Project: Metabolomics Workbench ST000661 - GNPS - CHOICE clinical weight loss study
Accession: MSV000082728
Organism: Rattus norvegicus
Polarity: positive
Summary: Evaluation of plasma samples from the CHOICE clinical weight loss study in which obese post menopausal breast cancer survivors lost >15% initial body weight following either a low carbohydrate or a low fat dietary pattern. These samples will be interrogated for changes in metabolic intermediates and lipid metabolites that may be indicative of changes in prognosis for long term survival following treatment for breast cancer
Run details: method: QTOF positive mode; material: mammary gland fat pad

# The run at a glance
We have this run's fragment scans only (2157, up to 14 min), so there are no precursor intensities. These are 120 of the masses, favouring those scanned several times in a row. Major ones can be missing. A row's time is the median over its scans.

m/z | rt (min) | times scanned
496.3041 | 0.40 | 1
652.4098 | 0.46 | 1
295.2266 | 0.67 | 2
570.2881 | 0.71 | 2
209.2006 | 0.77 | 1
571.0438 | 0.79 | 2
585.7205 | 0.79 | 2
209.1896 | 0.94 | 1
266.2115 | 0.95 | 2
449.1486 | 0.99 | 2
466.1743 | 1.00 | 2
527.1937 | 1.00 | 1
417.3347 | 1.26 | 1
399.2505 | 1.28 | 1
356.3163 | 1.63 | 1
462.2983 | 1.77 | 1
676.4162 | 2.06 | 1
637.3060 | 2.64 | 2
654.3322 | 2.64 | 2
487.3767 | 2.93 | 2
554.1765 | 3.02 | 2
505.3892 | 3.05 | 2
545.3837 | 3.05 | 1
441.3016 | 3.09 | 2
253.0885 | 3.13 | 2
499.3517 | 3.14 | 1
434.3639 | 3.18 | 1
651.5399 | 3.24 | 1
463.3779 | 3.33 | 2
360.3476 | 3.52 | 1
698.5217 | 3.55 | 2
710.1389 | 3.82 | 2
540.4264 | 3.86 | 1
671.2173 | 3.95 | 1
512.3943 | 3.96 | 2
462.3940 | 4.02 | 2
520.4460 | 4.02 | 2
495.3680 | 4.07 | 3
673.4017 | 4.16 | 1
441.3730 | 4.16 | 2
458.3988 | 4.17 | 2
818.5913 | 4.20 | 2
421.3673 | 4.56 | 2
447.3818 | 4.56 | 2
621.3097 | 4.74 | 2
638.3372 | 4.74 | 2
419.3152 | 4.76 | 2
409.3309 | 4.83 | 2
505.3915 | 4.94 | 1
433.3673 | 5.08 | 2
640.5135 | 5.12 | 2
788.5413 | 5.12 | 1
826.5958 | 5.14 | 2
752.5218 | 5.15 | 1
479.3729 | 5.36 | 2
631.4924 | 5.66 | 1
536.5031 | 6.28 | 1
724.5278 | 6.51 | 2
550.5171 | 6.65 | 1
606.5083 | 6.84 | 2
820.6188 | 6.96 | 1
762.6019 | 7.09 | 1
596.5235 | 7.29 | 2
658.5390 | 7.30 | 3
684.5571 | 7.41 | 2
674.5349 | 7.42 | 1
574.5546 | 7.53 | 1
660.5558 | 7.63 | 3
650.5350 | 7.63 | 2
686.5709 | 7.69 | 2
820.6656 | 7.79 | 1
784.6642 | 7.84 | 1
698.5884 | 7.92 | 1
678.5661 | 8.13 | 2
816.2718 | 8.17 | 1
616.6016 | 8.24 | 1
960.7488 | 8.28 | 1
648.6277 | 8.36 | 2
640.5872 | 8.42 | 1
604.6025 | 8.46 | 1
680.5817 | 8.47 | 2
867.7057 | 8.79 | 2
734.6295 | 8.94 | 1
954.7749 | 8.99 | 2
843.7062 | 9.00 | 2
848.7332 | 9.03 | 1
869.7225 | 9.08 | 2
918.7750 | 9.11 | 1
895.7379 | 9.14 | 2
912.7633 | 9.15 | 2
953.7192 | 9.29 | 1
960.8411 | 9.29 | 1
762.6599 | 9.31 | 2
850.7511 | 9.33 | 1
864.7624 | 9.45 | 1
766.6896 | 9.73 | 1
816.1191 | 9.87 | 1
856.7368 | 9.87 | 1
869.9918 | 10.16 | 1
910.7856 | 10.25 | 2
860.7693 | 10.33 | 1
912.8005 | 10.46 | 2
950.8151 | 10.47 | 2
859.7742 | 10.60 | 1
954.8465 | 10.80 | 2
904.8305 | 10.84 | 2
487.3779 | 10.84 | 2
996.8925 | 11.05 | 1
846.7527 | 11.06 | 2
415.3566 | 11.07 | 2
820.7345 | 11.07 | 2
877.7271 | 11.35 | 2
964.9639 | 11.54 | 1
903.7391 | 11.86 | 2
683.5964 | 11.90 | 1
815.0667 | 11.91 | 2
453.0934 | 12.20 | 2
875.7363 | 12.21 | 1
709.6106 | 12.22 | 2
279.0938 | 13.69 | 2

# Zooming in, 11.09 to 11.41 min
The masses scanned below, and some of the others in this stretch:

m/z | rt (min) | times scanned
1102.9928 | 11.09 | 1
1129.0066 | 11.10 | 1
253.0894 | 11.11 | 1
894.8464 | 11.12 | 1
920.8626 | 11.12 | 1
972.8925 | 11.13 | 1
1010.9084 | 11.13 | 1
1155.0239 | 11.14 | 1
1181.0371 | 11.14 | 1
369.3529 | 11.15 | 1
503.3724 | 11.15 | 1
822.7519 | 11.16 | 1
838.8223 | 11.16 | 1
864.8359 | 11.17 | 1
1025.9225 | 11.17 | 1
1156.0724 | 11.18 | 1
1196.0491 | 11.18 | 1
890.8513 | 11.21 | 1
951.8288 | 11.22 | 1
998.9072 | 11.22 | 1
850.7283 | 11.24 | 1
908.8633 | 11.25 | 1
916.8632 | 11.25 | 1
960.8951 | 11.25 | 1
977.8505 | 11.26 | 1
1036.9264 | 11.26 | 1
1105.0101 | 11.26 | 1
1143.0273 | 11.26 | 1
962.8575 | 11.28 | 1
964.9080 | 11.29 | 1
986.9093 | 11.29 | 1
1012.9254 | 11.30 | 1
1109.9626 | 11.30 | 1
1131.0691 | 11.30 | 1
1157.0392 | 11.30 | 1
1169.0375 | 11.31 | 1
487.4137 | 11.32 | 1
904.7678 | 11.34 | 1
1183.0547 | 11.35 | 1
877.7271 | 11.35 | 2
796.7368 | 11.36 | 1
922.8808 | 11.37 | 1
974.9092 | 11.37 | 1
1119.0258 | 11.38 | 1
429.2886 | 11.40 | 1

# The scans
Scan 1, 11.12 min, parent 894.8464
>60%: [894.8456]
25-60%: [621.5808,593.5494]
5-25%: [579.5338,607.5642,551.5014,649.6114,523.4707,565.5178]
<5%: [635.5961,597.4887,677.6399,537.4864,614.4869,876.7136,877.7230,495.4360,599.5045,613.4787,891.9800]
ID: Lipid: TG 53:0 (C56H108O6, [M+NH4]+). Only the total of carbons and double bonds is known.
Peak formulas, by exact mass:
894.8456: C56H112NO6+ precursor
649.6114: C42H81O4+
635.5961: C41H79O4+
621.5808: C40H77O4+
607.5642: C39H75O4+
593.5494: C38H73O4+
579.5338: C37H71O4+
565.5178: C36H69O4+
551.5014: C35H67O4+
537.4864: C34H65O4+
523.4707: C33H63O4+

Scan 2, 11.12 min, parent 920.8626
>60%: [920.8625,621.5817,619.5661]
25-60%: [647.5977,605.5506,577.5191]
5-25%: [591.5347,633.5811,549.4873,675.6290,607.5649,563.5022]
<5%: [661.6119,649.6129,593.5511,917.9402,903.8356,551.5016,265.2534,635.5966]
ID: Level 3: TG 55:1 | C58H110O6 | [M+NH4]+.
Peak formulas, by exact mass:
920.8625: C58H114NO6+ precursor
675.6290: C44H83O4+
661.6119: C43H81O4+
649.6129: C42H81O4+
647.5977: C42H79O4+
633.5811: C41H77O4+
621.5817: C40H77O4+
619.5661: C40H75O4+
607.5649: C39H75O4+
605.5506: C39H73O4+
593.5511: C38H73O4+
591.5347: C38H71O4+
577.5191: C37H69O4+
563.5022: C36H67O4+
549.4873: C35H65O4+

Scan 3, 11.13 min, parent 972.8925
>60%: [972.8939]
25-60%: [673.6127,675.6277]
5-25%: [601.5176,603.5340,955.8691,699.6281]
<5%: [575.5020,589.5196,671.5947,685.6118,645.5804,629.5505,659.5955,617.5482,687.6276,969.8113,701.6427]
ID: Level 3: TG 59:3 | C62H114O6 | [M+NH4]+.
Peak formulas, by exact mass:
972.8939: C62H118NO6+ precursor
955.8691: C62H115O6+ (NH3 lost)
699.6281: C46H83O4+
685.6118: C45H81O4+
675.6277: C44H83O4+
673.6127: C44H81O4+
671.5947: C44H79O4+
645.5804: C42H77O4+
629.5505: C41H73O4+
603.5340: C39H71O4+
601.5176: C39H69O4+
589.5196: C38H69O4+
575.5020: C37H67O4+

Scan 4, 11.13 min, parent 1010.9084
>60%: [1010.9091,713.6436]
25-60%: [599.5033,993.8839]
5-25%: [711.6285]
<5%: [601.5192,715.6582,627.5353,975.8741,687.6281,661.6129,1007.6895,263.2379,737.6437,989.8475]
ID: triacylglycerol; TG 62:5; C65H116O6; [M+NH4]+.
Peak formulas, by exact mass:
1010.9091: C65H120NO6+ precursor
993.8839: C65H117O6+ (NH3 lost)
715.6582: C47H87O4+
713.6436: C47H85O4+
711.6285: C47H83O4+
627.5353: C41H71O4+
601.5192: C39H69O4+
599.5033: C39H67O4+

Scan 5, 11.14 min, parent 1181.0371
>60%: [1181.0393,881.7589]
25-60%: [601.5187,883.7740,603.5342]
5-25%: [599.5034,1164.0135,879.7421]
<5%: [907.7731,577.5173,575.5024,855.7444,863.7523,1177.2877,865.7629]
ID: Ion formula probably C75H138NO8+. Confidence 0.65.
Peak formulas, by exact mass:
1181.0393: C75H138NO8+ precursor
1164.0135: C75H135O8+ (NH3 lost)
907.7731: C59H103O6+
883.7740: C57H103O6+
881.7589: C57H101O6+
879.7421: C57H99O6+

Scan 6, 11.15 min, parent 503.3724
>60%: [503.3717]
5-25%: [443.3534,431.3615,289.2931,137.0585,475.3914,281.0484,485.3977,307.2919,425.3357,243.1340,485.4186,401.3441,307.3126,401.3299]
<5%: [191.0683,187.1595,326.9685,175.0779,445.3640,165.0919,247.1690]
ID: Ion formula probably C31H51O5+.

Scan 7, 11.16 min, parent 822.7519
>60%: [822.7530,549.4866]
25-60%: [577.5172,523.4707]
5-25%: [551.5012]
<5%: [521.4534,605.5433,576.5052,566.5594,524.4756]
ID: Level 3: TG 48:1 | C51H96O6 | [M+NH4]+. Sum composition; the individual chains are not resolved.
Peak formulas, by exact mass:
822.7530: C51H100NO6+ precursor
577.5172: C37H69O4+
551.5012: C35H67O4+
549.4866: C35H65O4+
523.4707: C33H63O4+

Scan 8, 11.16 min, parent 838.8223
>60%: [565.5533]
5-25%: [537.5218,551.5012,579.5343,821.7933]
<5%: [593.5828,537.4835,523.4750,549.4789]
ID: Ion formula probably C53H108NO5+. A better scan would help confirm this. Confidence 0.82.
Peak formulas, by exact mass:
821.7933: C53H105O5+ (NH3 lost)
565.5533: C37H73O3+
537.5218: C35H69O3+

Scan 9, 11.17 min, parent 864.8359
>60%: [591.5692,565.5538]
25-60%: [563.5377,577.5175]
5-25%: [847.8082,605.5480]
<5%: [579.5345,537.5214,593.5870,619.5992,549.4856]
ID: Ion formula probably C55H110NO5+.
Peak formulas, by exact mass:
847.8082: C55H107O5+ (NH3 lost)
591.5692: C39H75O3+
579.5345: C37H71O4+
565.5538: C37H73O3+
563.5377: C37H71O3+
537.5214: C35H69O3+

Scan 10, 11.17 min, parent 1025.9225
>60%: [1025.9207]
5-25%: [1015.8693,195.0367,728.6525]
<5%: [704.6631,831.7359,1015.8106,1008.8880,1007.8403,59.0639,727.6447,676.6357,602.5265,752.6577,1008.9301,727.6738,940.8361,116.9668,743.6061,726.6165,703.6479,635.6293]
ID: Ion formula probably C65H121N2O6+. Another ion of the same compound would help confirm this.

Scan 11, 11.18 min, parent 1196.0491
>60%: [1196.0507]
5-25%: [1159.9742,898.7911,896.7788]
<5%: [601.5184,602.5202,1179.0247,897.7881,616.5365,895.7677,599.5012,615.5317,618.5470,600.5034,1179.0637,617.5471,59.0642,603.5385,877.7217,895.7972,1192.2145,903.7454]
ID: Ion formula C75H139N2O8+; adduct and structure open. Another ion of the same compound would help confirm this.

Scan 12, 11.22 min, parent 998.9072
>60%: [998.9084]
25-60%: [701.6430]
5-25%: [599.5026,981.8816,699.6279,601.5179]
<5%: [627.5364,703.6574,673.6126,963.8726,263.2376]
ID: triacylglycerol; TG 61:4; C64H116O6; [M+NH4]+.
Peak formulas, by exact mass:
998.9084: C64H120NO6+ precursor
981.8816: C64H117O6+ (NH3 lost)
701.6430: C46H85O4+
699.6279: C46H83O4+
627.5364: C41H71O4+
601.5179: C39H69O4+
599.5026: C39H67O4+

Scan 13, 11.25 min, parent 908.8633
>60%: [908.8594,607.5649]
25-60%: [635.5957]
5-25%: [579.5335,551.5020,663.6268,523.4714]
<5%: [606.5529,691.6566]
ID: [M+NH4]+ of TG 54:0, C57H110O6 (rule-based lipid annotation).
Peak formulas, by exact mass:
908.8594: C57H114NO6+ precursor
663.6268: C43H83O4+
635.5957: C41H79O4+
607.5649: C39H75O4+
579.5335: C37H71O4+
551.5020: C35H67O4+
523.4714: C33H63O4+

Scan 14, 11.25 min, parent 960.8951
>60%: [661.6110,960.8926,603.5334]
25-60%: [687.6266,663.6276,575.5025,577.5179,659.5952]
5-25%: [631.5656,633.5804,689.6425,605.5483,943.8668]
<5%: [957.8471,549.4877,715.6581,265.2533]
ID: Level 3: TG 58:2 | C61H114O6 | [M+NH4]+. Sum composition; the individual chains are not resolved.
Peak formulas, by exact mass:
960.8926: C61H118NO6+ precursor
943.8668: C61H115O6+ (NH3 lost)
689.6425: C45H85O4+
687.6266: C45H83O4+
663.6276: C43H83O4+
661.6110: C43H81O4+
659.5952: C43H79O4+
633.5804: C41H77O4+
631.5656: C41H75O4+
605.5483: C39H73O4+
603.5334: C39H71O4+
577.5179: C37H69O4+
575.5025: C37H67O4+

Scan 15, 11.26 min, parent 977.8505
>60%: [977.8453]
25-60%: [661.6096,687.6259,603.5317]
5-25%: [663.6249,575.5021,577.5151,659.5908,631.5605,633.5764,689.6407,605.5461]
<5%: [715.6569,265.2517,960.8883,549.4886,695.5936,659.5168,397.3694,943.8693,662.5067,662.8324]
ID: Ion formula probably C62H114NaO6+.
Peak formulas, by exact mass:
977.8453: C62H114NaO6+ precursor
663.6249: C41H84NaO4+
633.5764: C39H78NaO4+
631.5605: C39H76NaO4+
605.5461: C37H74NaO4+
577.5151: C35H70NaO4+

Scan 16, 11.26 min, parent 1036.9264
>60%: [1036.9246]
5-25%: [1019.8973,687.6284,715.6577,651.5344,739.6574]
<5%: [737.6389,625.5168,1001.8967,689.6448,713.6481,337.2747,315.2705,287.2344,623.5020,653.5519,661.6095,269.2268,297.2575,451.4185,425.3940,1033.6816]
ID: Likely formula C67H118O6 ([M+NH4]+, ion C67H122NO6+). Confidence 0.95. Class: Glycerolipids.
Peak formulas, by exact mass:
1036.9246: C67H122NO6+ precursor
1019.8973: C67H119O6+ (NH3 lost)
1001.8967: C67H117O5+ (H2O + NH3 lost)
739.6574: C49H87O4+
715.6577: C47H87O4+
713.6481: C47H85O4+
689.6448: C45H85O4+
687.6284: C45H83O4+
661.6095: C43H81O4+
653.5519: C43H73O4+
651.5344: C43H71O4+
625.5168: C41H69O4+
623.5020: C41H67O4+
337.2747: C21H37O3+
315.2705: C22H35O+
297.2575: C22H33+
269.2268: C20H29+

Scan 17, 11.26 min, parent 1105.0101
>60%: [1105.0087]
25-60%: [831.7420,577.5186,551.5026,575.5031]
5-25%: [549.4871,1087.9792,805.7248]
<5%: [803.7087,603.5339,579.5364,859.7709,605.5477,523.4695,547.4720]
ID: CCCCCCCCC=CCCCCCCCC(=O)OC(CCCCCCCCC)CCCCCC(=O)OCC(COC(=O)CCCCCCCCCCCCCCC)OC(=O)CCCCCCCCCCCCCCC or a close isomer (C69H130O8, [M+NH4]+).

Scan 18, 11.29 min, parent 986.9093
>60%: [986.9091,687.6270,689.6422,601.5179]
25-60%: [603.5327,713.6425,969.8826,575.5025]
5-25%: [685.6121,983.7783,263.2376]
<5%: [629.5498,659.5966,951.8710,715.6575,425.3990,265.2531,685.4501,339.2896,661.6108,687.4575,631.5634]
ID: Lipid: TG 60:3 (C63H116O6, [M+NH4]+).
Peak formulas, by exact mass:
986.9091: C63H120NO6+ precursor
969.8826: C63H117O6+ (NH3 lost)
951.8710: C63H115O5+ (H2O + NH3 lost)
713.6425: C47H85O4+
689.6422: C45H85O4+
687.6270: C45H83O4+
685.6121: C45H81O4+
659.5966: C43H79O4+
629.5498: C41H73O4+
603.5327: C39H71O4+
601.5179: C39H69O4+
575.5025: C37H67O4+
263.2376: C18H31O+

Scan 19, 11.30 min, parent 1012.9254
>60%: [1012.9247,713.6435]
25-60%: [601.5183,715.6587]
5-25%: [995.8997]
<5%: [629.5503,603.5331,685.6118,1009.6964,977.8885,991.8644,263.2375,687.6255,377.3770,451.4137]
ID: [M+NH4]+ of TG 62:4, C65H118O6 (rule-based lipid annotation). Sum composition; the individual chains are not resolved.
Peak formulas, by exact mass:
1012.9247: C65H122NO6+ precursor
995.8997: C65H119O6+ (NH3 lost)
715.6587: C47H87O4+
713.6435: C47H85O4+
685.6118: C45H81O4+
629.5503: C41H73O4+
603.5331: C39H71O4+
601.5183: C39H69O4+

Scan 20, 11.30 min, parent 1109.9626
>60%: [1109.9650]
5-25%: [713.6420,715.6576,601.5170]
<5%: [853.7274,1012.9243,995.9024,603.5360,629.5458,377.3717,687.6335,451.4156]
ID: Comes out with scan 17, and together they fit one molecule, C69H130O8, as [M+NH4]+ there and [M+Na]+ here. CCCCCCCCC=CCCCCCCCC(=O)OC(CCCCCCCCC)CCCCCC(=O)OCC(COC(=O)CCCCCCCCCCCCCCC)OC(=O)CCCCCCCCCCCCCCC or a close isomer (C69H130O8, [M+Na]+). Confidence 0.91. Class: Glycerolipids. Another ion of the same compound would help confirm this.
Peak formulas, by exact mass:
1109.9650: C69H130NaO8+ precursor
853.7274: C53H98NaO6+
687.6335: C45H83O4+
629.5458: C39H74NaO4+

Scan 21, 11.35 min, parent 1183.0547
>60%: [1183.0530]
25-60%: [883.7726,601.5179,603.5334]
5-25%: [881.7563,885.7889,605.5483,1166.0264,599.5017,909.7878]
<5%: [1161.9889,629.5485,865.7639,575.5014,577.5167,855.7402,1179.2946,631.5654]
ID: Likely formula C75H136O8 ([M+NH4]+, ion C75H140NO8+). Confidence 0.94. Class: Glycerolipids.
Peak formulas, by exact mass:
1183.0530: C75H140NO8+ precursor
1166.0264: C75H137O8+ (NH3 lost)
909.7878: C59H105O6+
885.7889: C57H105O6+
883.7726: C57H103O6+
881.7563: C57H101O6+
865.7639: C57H101O5+
855.7402: C55H99O6+

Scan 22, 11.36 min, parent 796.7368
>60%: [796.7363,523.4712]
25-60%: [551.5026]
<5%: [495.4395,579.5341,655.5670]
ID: [M+NH4]+ of TG 46:0, C49H94O6 (rule-based lipid annotation). Sum composition; the individual chains are not resolved.
Peak formulas, by exact mass:
796.7363: C49H98NO6+ precursor
551.5026: C35H67O4+
523.4712: C33H63O4+

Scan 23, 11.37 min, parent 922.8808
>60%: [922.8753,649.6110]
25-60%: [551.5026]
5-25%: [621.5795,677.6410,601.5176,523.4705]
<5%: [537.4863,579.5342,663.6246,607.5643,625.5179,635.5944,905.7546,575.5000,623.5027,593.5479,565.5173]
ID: Lipid: TG 55:0 (C58H112O6, [M+NH4]+).
Peak formulas, by exact mass:
922.8753: C58H116NO6+ precursor
677.6410: C44H85O4+
649.6110: C42H81O4+
635.5944: C41H79O4+
621.5795: C40H77O4+
607.5643: C39H75O4+
579.5342: C37H71O4+
551.5026: C35H67O4+
537.4863: C34H65O4+
523.4705: C33H63O4+

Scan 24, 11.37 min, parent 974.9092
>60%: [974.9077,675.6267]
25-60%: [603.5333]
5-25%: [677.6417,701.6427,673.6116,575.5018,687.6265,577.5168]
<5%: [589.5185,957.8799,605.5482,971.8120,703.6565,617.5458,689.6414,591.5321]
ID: Level 3: TG 59:2 | C62H116O6 | [M+NH4]+.
Peak formulas, by exact mass:
974.9077: C62H120NO6+ precursor
957.8799: C62H117O6+ (NH3 lost)
701.6427: C46H85O4+
687.6265: C45H83O4+
677.6417: C44H85O4+
675.6267: C44H83O4+
673.6116: C44H81O4+
605.5482: C39H73O4+
603.5333: C39H71O4+
589.5185: C38H69O4+
577.5168: C37H69O4+
575.5018: C37H67O4+

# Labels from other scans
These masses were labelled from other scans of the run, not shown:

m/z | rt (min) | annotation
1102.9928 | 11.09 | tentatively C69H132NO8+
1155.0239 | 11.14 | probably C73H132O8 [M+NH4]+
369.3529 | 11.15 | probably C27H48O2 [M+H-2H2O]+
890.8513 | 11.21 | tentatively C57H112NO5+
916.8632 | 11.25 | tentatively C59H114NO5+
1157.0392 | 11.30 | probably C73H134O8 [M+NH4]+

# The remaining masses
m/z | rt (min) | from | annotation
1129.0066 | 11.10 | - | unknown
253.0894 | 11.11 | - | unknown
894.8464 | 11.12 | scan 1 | TG 53:0, C56H108O6 [M+NH4]+
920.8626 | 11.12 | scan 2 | TG 55:1, C58H110O6 [M+NH4]+
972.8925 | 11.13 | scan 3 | TG 59:3, C62H114O6 [M+NH4]+
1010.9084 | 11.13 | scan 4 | TG 62:5, C65H116O6 [M+NH4]+
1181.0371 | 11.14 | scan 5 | tentatively C75H138NO8+
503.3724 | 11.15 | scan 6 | tentatively C31H51O5+
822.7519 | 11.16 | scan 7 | TG 48:1, C51H96O6 [M+NH4]+
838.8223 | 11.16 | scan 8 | tentatively C53H108NO5+
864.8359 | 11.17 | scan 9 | tentatively C55H110NO5+
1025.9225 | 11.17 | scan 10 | tentatively C65H121N2O6+
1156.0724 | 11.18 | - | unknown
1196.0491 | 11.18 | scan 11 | probably C75H139N2O8+
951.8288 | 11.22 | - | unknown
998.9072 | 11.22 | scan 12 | TG 61:4, C64H116O6 [M+NH4]+
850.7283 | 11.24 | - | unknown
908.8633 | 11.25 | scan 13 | TG 54:0, C57H110O6 [M+NH4]+
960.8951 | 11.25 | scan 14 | TG 58:2, C61H114O6 [M+NH4]+
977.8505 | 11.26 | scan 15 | tentatively C62H114NaO6+
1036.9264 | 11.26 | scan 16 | probably C67H118O6 [M+NH4]+
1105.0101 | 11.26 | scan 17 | likely CCCCCCCCC=CCCCCCCCC(=O)OC(CCCCCCCCC)CCCCCC(=O)OCC(COC(=O)CCCCCCCCCCCCCCC)OC(=O)CCCCCCCCCCCCCCC or an isomer, C69H130O8 [M+NH4]+
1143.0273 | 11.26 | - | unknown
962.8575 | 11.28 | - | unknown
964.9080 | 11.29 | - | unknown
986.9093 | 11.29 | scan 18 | TG 60:3, C63H116O6 [M+NH4]+
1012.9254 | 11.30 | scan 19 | TG 62:4, C65H118O6 [M+NH4]+
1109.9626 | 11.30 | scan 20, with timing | probably [M+Na]+ of the molecule that gives 1105.0101 (C69H130O8)
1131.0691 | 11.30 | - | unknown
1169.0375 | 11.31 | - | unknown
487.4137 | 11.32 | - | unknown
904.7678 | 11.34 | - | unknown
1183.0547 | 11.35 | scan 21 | probably C75H136O8 [M+NH4]+
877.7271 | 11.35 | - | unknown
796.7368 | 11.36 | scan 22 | TG 46:0, C49H94O6 [M+NH4]+
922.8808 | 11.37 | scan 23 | TG 55:0, C58H112O6 [M+NH4]+
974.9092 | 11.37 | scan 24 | TG 59:2, C62H116O6 [M+NH4]+
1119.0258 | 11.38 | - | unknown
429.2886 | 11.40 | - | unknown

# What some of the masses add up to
- At 11.26 min, 2 masses probably come from one molecule, likely CCCCCCCCC=CCCCCCCCC(=O)OC(CCCCCCCCC)CCCCCC(=O)OCC(COC(=O)CCCCCCCCCCCCCCC)OC(=O)CCCCCCCCCCCCCCC or an isomer (C69H130O8): 1105.0101 [M+NH4]+ and 1109.9626 [M+Na]+.